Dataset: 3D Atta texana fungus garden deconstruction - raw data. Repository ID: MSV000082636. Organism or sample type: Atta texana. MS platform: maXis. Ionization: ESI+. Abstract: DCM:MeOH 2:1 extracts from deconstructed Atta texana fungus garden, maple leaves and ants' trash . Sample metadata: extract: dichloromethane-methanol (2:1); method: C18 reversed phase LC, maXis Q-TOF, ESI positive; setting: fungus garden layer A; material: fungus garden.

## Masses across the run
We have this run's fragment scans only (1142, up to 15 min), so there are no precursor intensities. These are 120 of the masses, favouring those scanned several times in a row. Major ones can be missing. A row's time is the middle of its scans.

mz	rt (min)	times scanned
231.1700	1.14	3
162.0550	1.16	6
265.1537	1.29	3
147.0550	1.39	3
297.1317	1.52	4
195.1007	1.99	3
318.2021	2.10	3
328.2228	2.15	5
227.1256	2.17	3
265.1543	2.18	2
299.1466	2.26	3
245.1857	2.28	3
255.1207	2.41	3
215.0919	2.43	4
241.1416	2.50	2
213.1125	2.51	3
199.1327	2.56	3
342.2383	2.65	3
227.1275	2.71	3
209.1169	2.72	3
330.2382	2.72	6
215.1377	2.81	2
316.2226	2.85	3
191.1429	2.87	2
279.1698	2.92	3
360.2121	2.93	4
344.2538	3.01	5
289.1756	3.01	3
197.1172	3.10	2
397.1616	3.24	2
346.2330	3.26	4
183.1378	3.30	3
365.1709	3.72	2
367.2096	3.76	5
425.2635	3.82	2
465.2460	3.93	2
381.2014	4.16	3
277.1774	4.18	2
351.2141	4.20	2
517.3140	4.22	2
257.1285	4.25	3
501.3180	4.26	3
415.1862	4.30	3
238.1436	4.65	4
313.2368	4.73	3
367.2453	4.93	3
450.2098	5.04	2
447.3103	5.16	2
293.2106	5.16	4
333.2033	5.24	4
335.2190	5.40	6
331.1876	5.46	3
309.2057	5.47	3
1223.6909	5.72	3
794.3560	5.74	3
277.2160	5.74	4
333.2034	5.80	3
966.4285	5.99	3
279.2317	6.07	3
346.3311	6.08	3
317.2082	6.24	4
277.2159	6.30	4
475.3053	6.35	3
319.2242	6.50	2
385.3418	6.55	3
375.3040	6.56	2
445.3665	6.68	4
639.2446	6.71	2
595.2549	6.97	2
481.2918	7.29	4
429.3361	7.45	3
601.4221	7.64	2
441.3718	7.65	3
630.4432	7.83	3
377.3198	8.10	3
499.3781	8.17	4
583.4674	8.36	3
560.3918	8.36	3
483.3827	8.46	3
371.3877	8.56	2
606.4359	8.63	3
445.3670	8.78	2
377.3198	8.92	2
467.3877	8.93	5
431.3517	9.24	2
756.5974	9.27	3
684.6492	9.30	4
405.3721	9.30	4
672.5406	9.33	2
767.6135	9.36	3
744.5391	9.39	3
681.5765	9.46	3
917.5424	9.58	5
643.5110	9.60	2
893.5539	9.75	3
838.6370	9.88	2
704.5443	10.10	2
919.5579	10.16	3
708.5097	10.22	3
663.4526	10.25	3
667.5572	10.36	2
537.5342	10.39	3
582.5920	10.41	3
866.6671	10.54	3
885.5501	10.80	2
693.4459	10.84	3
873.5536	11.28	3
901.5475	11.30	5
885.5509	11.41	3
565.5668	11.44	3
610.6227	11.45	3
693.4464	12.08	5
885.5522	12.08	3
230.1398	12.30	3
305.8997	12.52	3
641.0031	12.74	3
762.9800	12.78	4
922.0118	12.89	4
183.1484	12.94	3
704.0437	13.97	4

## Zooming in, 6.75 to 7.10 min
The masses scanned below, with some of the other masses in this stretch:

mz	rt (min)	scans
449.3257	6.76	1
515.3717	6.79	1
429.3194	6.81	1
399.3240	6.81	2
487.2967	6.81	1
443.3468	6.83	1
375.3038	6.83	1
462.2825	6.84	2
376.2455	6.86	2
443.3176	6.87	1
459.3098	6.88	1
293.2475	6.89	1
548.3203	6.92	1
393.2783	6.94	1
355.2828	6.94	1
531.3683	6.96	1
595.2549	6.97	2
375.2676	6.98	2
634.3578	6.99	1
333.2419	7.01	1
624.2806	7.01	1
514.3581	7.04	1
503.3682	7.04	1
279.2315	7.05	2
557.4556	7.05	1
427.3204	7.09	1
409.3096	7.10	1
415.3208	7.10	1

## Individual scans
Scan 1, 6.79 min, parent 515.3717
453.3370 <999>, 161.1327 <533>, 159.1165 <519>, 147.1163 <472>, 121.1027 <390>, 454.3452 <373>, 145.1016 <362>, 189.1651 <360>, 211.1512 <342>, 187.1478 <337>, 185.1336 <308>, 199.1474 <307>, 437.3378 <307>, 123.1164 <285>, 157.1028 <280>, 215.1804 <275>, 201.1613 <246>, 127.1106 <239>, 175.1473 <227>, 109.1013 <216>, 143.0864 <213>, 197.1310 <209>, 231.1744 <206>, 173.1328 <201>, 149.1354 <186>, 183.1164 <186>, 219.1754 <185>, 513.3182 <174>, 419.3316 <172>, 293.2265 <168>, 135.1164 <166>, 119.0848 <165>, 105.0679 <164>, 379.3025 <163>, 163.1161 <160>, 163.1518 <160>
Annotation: Composition C32H51O5+; not identified further. Confidence 0.99. Likely class: Prenol lipids.
Ranked candidates for C32H50O5 [M+H]+: Alisol B 23-acetate, CC(=O)OC(CC(C)C1=C2CC(O)C3C4(C)CCC(=O)C(C)(C)C4CCC3(C)C2(C)CC1)C1OC1(C)C: 0.10 | 3-O-Acetyl-16alpha-hydroxytrametenolic acid, CC(=O)OC1CCC2(C)C3=C(CCC2C1(C)C)C1(C)CC(O)C(C(CCC=C(C)C)C(=O)O)C1(C)CC3: 0.08 | something else: 0.82
Fragment ions: 454.3452 = C30H46O3+• | 453.3370 = C30H45O3+ | 419.3316 = C30H43O+ | 293.2265 = C22H29+ | 231.1744 = C16H23O+ | 199.1474 = C15H19+ | 187.1478 = C14H19+ | 183.1164 = C14H15+ | 175.1473 = C13H19+ | 173.1328 = C13H17+ | 161.1327 = C12H17+ | 159.1165 = C12H15+ | 147.1163 = C11H15+ | 143.0864 = C11H11+ | 135.1164 = C10H15+ | 127.1106 = C8H15O+ | 123.1164 = C9H15+ | 119.0848 = C9H11+ | 109.1013 = C8H13+

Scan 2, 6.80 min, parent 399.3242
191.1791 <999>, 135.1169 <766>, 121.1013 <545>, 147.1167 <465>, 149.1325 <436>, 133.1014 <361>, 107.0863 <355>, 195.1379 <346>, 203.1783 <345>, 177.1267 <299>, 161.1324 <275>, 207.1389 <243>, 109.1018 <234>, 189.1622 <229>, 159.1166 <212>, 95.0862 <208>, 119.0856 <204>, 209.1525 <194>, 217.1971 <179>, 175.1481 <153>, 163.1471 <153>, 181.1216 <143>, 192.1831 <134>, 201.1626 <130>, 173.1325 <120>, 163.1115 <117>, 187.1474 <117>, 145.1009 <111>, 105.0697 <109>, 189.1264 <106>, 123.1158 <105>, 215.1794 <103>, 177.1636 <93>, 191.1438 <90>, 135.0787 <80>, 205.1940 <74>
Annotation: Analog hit: Obeticholic acid | CCC1C(O)C2C3CCC(C(C)CCC(=O)O)C3(C)CCC2C2(C)CCC(O)CC12 | [M+H-2H2O]+ | delta +14.0157 | +CH2. (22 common, 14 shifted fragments) Ion formula C27H43O2+. Likely change: one more CH2 (methylated form or homolog). Treat the relationship as a lead only.
Fragment ions: 215.1794 = C16H23+ | 209.1525 = C13H21O2+ | 205.1940 = C15H25+ | 203.1783 = C15H23+ | 201.1626 = C15H21+ | 195.1379 = C12H19O2+ | 191.1791 = C14H23+ | 191.1438 = C13H19O+ | 189.1264 = C13H17O+ | 187.1474 = C14H19+ | 181.1216 = C11H17O2+ | 177.1636 = C13H21+ | 177.1267 = C12H17O+ | 175.1481 = C13H19+ | 173.1325 = C13H17+ | 163.1471 = C12H19+ | 163.1115 = C11H15O+ | 161.1324 = C12H17+ | 159.1166 = C12H15+ | 149.1325 = C11H17+ | 147.1167 = C11H15+ | 135.1169 = C10H15+ | 123.1158 = C9H15+ | 121.1013 = C9H13+ | 119.0856 = C9H11+ | 109.1018 = C8H13+ | 107.0863 = C8H11+ | 105.0697 = C8H9+ | 95.0862 = C7H11+

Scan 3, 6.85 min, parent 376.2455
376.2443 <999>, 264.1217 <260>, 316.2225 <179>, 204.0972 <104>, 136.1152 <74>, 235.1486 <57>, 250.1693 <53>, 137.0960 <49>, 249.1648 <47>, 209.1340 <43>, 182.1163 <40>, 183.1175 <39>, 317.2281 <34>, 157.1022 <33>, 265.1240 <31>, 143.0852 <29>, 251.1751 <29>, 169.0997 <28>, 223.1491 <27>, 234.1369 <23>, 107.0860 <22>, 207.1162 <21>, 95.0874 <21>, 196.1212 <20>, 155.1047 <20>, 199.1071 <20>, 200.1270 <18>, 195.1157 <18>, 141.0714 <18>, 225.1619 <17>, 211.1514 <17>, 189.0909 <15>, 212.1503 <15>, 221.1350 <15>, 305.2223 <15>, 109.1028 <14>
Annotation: Best ion formula, uncertain: C20H35NNaO4+. This scan alone may not settle the call.

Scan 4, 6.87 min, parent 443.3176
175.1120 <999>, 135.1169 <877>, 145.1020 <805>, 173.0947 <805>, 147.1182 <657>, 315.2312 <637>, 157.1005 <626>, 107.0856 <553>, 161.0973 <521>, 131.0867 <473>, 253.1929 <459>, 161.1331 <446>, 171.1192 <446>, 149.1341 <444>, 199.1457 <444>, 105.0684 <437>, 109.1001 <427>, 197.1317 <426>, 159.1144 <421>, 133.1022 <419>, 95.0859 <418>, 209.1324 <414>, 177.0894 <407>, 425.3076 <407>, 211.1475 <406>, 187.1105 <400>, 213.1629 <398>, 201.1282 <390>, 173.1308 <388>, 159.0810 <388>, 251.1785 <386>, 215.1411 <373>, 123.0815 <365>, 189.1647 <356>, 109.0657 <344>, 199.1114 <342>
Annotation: Best ion formula, uncertain: C28H43O4+. This scan alone may not settle the call. Confidence 0.80.
Fragment ions: 315.2312 = C21H31O2+ | 251.1785 = C19H23+ | 213.1629 = C16H21+ | 211.1475 = C16H19+ | 209.1324 = C16H17+ | 201.1282 = C14H17O+ | 199.1114 = C14H15O+ | 197.1317 = C15H17+ | 175.1120 = C12H15O+ | 161.1331 = C12H17+ | 159.0810 = C11H11O+ | 157.1005 = C12H13+ | 135.1169 = C10H15+ | 109.1001 = C8H13+ | 107.0856 = C8H11+ | 95.0859 = C7H11+

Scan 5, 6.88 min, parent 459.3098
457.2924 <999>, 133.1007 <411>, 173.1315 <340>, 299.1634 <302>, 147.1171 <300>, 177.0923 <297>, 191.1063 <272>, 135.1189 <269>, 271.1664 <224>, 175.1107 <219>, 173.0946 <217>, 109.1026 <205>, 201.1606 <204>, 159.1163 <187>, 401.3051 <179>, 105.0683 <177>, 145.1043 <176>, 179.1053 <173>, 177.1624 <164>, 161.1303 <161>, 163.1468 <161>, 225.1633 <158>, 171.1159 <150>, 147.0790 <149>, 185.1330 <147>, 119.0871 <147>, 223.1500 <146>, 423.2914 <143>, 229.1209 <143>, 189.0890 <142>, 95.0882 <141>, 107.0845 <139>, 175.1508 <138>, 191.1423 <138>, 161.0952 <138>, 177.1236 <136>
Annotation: Best ion formula, uncertain: C28H43O5+.

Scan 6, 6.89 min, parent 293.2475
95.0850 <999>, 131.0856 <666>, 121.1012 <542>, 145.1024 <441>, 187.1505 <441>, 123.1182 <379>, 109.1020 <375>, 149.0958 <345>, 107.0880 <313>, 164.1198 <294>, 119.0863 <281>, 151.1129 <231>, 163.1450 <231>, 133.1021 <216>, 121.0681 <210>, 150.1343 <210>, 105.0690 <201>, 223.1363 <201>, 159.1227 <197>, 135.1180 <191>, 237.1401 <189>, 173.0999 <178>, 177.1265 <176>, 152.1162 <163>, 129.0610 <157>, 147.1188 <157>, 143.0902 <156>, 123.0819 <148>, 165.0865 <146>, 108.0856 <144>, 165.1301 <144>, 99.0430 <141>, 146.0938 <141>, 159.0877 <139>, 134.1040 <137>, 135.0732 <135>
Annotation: Composition C19H33O2+; not identified further.

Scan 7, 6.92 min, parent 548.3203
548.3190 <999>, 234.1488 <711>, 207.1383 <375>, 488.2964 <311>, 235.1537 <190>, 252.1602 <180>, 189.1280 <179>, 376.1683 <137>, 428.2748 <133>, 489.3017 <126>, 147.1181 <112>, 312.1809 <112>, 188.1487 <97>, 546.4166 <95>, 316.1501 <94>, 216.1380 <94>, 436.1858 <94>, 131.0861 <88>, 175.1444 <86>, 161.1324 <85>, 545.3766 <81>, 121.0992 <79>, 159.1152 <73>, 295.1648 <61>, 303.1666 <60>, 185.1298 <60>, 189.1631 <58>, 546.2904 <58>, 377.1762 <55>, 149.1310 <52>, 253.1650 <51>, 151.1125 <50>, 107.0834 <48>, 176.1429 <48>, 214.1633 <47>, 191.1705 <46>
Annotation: Ion C28H47NNaO8+, likely [M+Na]+ of C28H47NO8; structure open. Confidence 0.93. Likely class: Carboxylic acids and derivatives.
Fragment ions: 548.3190 = precursor | 488.2964 = C26H43NNaO6+ | 316.1501 = C16H23NNaO4+ | 312.1809 = C16H26NO5+ | 252.1602 = C14H22NO3+ | 234.1488 = C14H20NO2+ | 216.1380 = C14H18NO+ | 207.1383 = C13H19O2+ | 189.1631 = C14H21+ | 189.1280 = C13H17O+ | 176.1429 = C12H18N+ | 161.1324 = C12H17+ | 151.1125 = C10H15O+ | 131.0861 = C10H11+

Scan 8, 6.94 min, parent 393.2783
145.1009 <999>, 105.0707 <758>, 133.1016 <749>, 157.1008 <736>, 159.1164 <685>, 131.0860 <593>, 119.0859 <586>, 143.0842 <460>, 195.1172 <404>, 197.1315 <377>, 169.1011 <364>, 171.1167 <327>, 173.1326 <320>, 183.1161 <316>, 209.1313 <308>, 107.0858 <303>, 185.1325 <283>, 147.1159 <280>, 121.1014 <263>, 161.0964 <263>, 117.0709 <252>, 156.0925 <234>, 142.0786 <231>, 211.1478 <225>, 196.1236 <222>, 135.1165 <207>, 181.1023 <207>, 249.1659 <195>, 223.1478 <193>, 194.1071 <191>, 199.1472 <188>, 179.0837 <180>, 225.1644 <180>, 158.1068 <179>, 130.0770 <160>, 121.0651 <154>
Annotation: Best ion formula, uncertain: C27H37O2+. Another ion of the same compound would help confirm this. Confidence 0.57.
Fragment ions: 225.1644 = C17H21+ | 223.1478 = C17H19+ | 211.1478 = C16H19+ | 209.1313 = C16H17+ | 199.1472 = C15H19+ | 197.1315 = C15H17+ | 196.1236 = C15H16+• | 195.1172 = C15H15+ | 185.1325 = C14H17+ | 183.1161 = C14H15+ | 173.1326 = C13H17+ | 171.1167 = C13H15+ | 169.1011 = C13H13+ | 161.0964 = C11H13O+ | 159.1164 = C12H15+ | 157.1008 = C12H13+ | 156.0925 = C12H12+• | 147.1159 = C11H15+ | 135.1165 = C10H15+ | 131.0860 = C10H11+ | 130.0770 = C10H10+• | 121.1014 = C9H13+ | 121.0651 = C8H9O+ | 119.0859 = C9H11+ | 107.0858 = C8H11+ | 105.0707 = C8H9+

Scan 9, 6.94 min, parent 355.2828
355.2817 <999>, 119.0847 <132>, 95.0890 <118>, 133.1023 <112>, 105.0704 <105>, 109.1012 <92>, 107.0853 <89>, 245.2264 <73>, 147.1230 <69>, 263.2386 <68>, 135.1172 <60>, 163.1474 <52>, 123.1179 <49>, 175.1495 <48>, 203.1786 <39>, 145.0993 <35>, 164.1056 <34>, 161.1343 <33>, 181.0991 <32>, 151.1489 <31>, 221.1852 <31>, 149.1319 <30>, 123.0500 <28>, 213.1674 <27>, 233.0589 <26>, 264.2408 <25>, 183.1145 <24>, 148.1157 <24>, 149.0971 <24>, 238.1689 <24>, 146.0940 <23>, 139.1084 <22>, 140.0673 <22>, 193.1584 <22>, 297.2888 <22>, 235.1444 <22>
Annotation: By mass alone: 163.1474 C12H19+, 149.1319 C11H17+, 135.1172 C10H15+, 119.0847 C9H11+, 109.1012 C8H13+, 107.0853 C8H11+, 105.0704 C8H9+. Formula: undetermined. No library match.

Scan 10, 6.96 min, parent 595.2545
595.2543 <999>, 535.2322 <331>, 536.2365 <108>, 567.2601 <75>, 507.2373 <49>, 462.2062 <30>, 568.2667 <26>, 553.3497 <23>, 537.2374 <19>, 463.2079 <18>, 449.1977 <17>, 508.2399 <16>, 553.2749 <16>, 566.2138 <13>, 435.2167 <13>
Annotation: Ion C34H35N4O6+, likely [M+H]+ of C34H34N4O6; structure open. This scan alone may not settle the call. Confidence 0.76.
Fragment ions: 595.2543 = precursor | 567.2601 = C33H35N4O5+ | 535.2322 = C32H31N4O4+ | 507.2373 = C31H31N4O3+ | 462.2062 = C31H28NO3+ | 449.1977 = C28H25N4O2+

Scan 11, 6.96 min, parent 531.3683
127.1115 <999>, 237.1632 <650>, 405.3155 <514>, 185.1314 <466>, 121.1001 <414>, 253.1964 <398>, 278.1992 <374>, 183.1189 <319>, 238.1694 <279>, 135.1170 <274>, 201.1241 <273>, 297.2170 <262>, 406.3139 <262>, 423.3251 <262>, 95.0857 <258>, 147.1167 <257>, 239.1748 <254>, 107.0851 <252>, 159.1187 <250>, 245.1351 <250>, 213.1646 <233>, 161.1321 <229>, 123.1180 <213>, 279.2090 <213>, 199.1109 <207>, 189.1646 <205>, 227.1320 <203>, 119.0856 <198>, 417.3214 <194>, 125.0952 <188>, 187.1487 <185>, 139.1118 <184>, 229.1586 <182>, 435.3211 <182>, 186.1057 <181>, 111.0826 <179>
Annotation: Best ion formula, uncertain: C32H51O6+. This scan alone may not settle the call. Confidence 0.82.
Fragment ions: 423.3251 = C29H43O2+ | 417.3214 = C23H45O6+ | 405.3155 = C29H41O+ | 279.2090 = C21H27+ | 237.1632 = C18H21+ | 229.1586 = C16H21O+ | 213.1646 = C16H21+ | 199.1109 = C14H15O+ | 187.1487 = C14H19+ | 185.1314 = C14H17+ | 161.1321 = C12H17+ | 147.1167 = C11H15+ | 139.1118 = C9H15O+ | 135.1170 = C10H15+ | 127.1115 = C8H15O+ | 125.0952 = C8H13O+ | 121.1001 = C9H13+ | 119.0856 = C9H11+ | 107.0851 = C8H11+ | 95.0857 = C7H11+

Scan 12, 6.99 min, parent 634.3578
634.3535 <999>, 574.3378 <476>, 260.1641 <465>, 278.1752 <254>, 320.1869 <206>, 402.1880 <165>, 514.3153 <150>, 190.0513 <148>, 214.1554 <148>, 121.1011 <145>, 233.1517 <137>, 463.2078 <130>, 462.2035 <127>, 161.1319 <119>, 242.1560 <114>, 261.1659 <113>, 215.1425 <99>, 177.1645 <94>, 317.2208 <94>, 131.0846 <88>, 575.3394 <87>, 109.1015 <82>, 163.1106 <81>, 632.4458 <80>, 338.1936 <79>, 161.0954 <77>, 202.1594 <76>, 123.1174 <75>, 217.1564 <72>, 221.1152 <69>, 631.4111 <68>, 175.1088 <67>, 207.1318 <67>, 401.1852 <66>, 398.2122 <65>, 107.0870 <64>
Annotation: Precursor loses C2H4O2 to 574.3378. By mass alone: 161.1319 C12H17+, 131.0846 C10H11+, 123.1174 C9H15+, 121.1011 C9H13+, 109.1015 C8H13+. Formula: undetermined. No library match.

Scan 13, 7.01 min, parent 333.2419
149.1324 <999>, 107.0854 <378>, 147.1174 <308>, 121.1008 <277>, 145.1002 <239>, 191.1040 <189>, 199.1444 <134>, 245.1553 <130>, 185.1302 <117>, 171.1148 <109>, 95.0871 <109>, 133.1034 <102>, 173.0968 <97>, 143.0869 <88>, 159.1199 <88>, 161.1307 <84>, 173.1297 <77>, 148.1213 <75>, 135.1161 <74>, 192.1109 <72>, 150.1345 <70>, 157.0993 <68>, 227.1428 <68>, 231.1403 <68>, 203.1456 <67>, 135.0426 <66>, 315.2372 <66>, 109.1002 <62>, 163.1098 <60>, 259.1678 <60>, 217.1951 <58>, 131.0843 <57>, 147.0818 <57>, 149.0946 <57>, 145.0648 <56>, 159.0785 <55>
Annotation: Ion C21H33O3+, likely [M+H]+ of C21H32O3; structure open. This scan alone may not settle the call. Confidence 0.77.
Ranked candidates for C21H32O3 [M+H]+: Demethylincisterol A3, CC(C)C(C)C=CC(C)C1CCC2C3=CC(=O)OC3(O)CCC21C: 0.22 | Camphosterol A, CC(C=CC(C)C1CCC2C3=CC(=O)OC3CCC21C)C(C)CO: 0.04 | something else: 0.74
Fragment ions: 259.1678 = C17H23O2+ | 217.1951 = C16H25+ | 173.0968 = C12H13O+ | 149.1324 = C11H17+ | 147.1174 = C11H15+ | 145.0648 = C10H9O+ | 135.1161 = C10H15+ | 121.1008 = C9H13+ | 109.1002 = C8H13+ | 107.0854 = C8H11+

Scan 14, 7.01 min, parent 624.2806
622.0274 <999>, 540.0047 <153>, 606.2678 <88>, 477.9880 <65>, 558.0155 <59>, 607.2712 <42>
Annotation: Best ion formula, uncertain: C35H38N5O6+. Another ion of the same compound would help confirm this. Some main peaks are unassigned, so the spectrum may be mixed.

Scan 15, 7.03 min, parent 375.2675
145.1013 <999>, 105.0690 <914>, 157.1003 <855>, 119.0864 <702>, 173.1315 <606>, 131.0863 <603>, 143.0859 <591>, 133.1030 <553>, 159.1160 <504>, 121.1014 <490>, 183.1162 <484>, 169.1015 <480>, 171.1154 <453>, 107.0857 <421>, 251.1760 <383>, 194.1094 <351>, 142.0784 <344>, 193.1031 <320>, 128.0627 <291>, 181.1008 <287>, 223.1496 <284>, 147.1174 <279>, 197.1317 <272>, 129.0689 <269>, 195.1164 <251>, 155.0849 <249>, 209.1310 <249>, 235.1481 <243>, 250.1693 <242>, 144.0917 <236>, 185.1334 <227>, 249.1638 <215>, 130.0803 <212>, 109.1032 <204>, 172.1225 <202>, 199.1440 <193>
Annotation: Best ion formula, uncertain: C27H35O+. This scan alone may not settle the call. Confidence 0.70.
Ranked candidates: 3-hydroxy-10'-apo-alpha-carotenal, CC(C=CC=O)=CC=CC=C(C)C=CC=C(C)C=CC1C(C)=CC(O)CC1(C)C as [M+H-H2O]+: 0.08 | CC(C=CC=O)=CC=CC=C(C)C=CC=C(C)C=CC1C(C)=CC=CC1(C)C as [M+H]+ (in silico): 0.05 | something else: 0.87
Fragment ions: 249.1638 = C19H21+ | 235.1481 = C18H19+ | 197.1317 = C15H17+ | 195.1164 = C15H15+ | 194.1094 = C15H14+• | 183.1162 = C14H15+ | 181.1008 = C14H13+ | 173.1315 = C13H17+ | 169.1015 = C13H13+ | 159.1160 = C12H15+ | 157.1003 = C12H13+ | 155.0849 = C12H11+ | 147.1174 = C11H15+ | 143.0859 = C11H11+ | 142.0784 = C11H10+• | 131.0863 = C10H11+ | 129.0689 = C10H9+ | 128.0627 = C10H8+• | 121.1014 = C9H13+ | 119.0864 = C9H11+ | 107.0857 = C8H11+ | 105.0690 = C8H9+

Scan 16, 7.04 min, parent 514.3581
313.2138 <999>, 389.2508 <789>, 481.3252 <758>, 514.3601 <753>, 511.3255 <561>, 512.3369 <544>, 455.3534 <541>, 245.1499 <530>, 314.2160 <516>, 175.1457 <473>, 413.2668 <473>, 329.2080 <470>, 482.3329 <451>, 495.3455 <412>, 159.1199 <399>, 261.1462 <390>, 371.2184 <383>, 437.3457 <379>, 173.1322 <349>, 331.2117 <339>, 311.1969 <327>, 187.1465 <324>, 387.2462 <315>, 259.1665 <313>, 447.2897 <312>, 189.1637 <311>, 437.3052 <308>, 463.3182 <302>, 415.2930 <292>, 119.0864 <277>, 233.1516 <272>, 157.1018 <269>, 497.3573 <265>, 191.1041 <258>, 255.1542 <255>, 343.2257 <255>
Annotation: Precursor loses CH4O to 482.3329. By mass alone: 173.1322 C13H17+, 157.1018 C12H13+. Formula: undetermined. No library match.

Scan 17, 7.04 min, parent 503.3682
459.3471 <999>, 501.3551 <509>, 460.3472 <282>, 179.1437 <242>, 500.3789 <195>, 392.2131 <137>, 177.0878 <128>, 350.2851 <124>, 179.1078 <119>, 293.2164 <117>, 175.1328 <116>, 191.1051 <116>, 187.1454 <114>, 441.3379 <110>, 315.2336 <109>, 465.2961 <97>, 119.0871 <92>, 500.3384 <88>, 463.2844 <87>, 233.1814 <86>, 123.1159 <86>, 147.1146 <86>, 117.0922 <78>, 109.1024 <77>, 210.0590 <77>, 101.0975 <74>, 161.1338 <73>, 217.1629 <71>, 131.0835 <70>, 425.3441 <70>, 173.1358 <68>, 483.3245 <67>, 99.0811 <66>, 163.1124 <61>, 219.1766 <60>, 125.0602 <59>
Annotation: By mass alone: 163.1124 C11H15O+, 125.0602 C7H9O2+, 123.1159 C9H15+, 99.0811 C6H11O+. Formula: undetermined. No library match.

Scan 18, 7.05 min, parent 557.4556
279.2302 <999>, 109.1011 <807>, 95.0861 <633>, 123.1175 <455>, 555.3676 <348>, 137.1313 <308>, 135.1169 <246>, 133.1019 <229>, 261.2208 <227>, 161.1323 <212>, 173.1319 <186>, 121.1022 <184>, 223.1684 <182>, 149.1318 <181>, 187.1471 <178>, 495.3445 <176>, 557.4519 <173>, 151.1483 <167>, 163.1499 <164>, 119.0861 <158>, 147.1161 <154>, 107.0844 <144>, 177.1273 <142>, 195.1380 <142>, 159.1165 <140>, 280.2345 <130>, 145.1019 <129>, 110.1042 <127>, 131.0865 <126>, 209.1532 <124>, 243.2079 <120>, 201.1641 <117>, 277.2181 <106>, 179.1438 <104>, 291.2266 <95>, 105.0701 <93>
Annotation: Composition C36H61O4+; not identified further. Confidence 1.00.
Fragment ions: 557.4519 = precursor | 279.2302 = C18H31O2+ | 261.2208 = C18H29O+ | 223.1684 = C14H23O2+ | 209.1532 = C13H21O2+ | 201.1641 = C15H21+ | 195.1380 = C12H19O2+ | 187.1471 = C14H19+ | 179.1438 = C12H19O+ | 177.1273 = C12H17O+ | 173.1319 = C13H17+ | 161.1323 = C12H17+ | 159.1165 = C12H15+ | 151.1483 = C11H19+ | 149.1318 = C11H17+ | 147.1161 = C11H15+ | 135.1169 = C10H15+ | 123.1175 = C9H15+ | 119.0861 = C9H11+ | 109.1011 = C8H13+ | 105.0701 = C8H9+ | 95.0861 = C7H11+

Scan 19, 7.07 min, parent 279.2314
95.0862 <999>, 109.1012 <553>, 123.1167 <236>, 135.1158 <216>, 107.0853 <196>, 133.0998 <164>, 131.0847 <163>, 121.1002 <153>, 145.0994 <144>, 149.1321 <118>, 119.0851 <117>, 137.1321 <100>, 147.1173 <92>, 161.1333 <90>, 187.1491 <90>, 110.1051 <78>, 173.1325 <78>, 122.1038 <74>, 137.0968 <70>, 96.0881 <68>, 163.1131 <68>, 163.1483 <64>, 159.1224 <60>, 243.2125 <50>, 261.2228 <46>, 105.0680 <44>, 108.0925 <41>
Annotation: Tentatively the lipid FA 18:3 (C18H30O2, [M+H]+). Confidence 0.53.
Fragment ions: 163.1483 = C12H19+ | 161.1333 = C12H17+ | 149.1321 = C11H17+ | 147.1173 = C11H15+ | 137.1321 = C10H17+ | 137.0968 = C9H13O+ | 135.1158 = C10H15+ | 131.0847 = C10H11+ | 123.1167 = C9H15+ | 121.1002 = C9H13+ | 119.0851 = C9H11+ | 109.1012 = C8H13+ | 107.0853 = C8H11+ | 95.0862 = C7H11+

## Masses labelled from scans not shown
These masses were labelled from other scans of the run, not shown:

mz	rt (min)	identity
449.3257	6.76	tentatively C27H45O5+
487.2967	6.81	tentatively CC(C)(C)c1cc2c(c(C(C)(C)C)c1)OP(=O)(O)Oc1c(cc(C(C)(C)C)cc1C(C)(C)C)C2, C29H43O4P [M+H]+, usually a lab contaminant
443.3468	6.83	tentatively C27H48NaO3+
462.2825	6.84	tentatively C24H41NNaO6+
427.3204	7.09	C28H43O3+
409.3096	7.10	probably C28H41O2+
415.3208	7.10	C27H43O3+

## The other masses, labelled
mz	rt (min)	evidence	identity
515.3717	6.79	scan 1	C32H51O5+
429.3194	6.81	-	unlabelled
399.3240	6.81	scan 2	C27H43O2+
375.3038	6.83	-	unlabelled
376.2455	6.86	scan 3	tentatively C20H35NNaO4+
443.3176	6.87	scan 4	tentatively C28H43O4+
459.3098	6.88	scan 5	tentatively C28H43O5+
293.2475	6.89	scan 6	probably C19H33O2+
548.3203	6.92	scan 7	probably C28H47NO8 [M+Na]+
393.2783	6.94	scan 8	tentatively C27H37O2+
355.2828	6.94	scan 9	unlabelled
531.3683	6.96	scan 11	tentatively C32H51O6+
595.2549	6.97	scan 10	probably C34H34N4O6 [M+H]+
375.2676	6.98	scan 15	tentatively C27H35O+
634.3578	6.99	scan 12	unlabelled
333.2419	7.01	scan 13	probably C21H32O3 [M+H]+
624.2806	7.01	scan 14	tentatively C35H38N5O6+ (the spectrum may be mixed)
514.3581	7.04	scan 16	unlabelled
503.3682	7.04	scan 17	unlabelled
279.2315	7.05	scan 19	tentatively FA 18:3, C18H30O2 [M+H]+
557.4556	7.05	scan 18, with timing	probably [2M+H]+ of the molecule that gives 279.2315 (tentatively FA 18:3)

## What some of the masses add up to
- At 7.05 min, 2 masses probably come from one molecule, tentatively FA 18:3 (C18H30O2): 279.2315 [M+H]+ and 557.4556 [2M+H]+.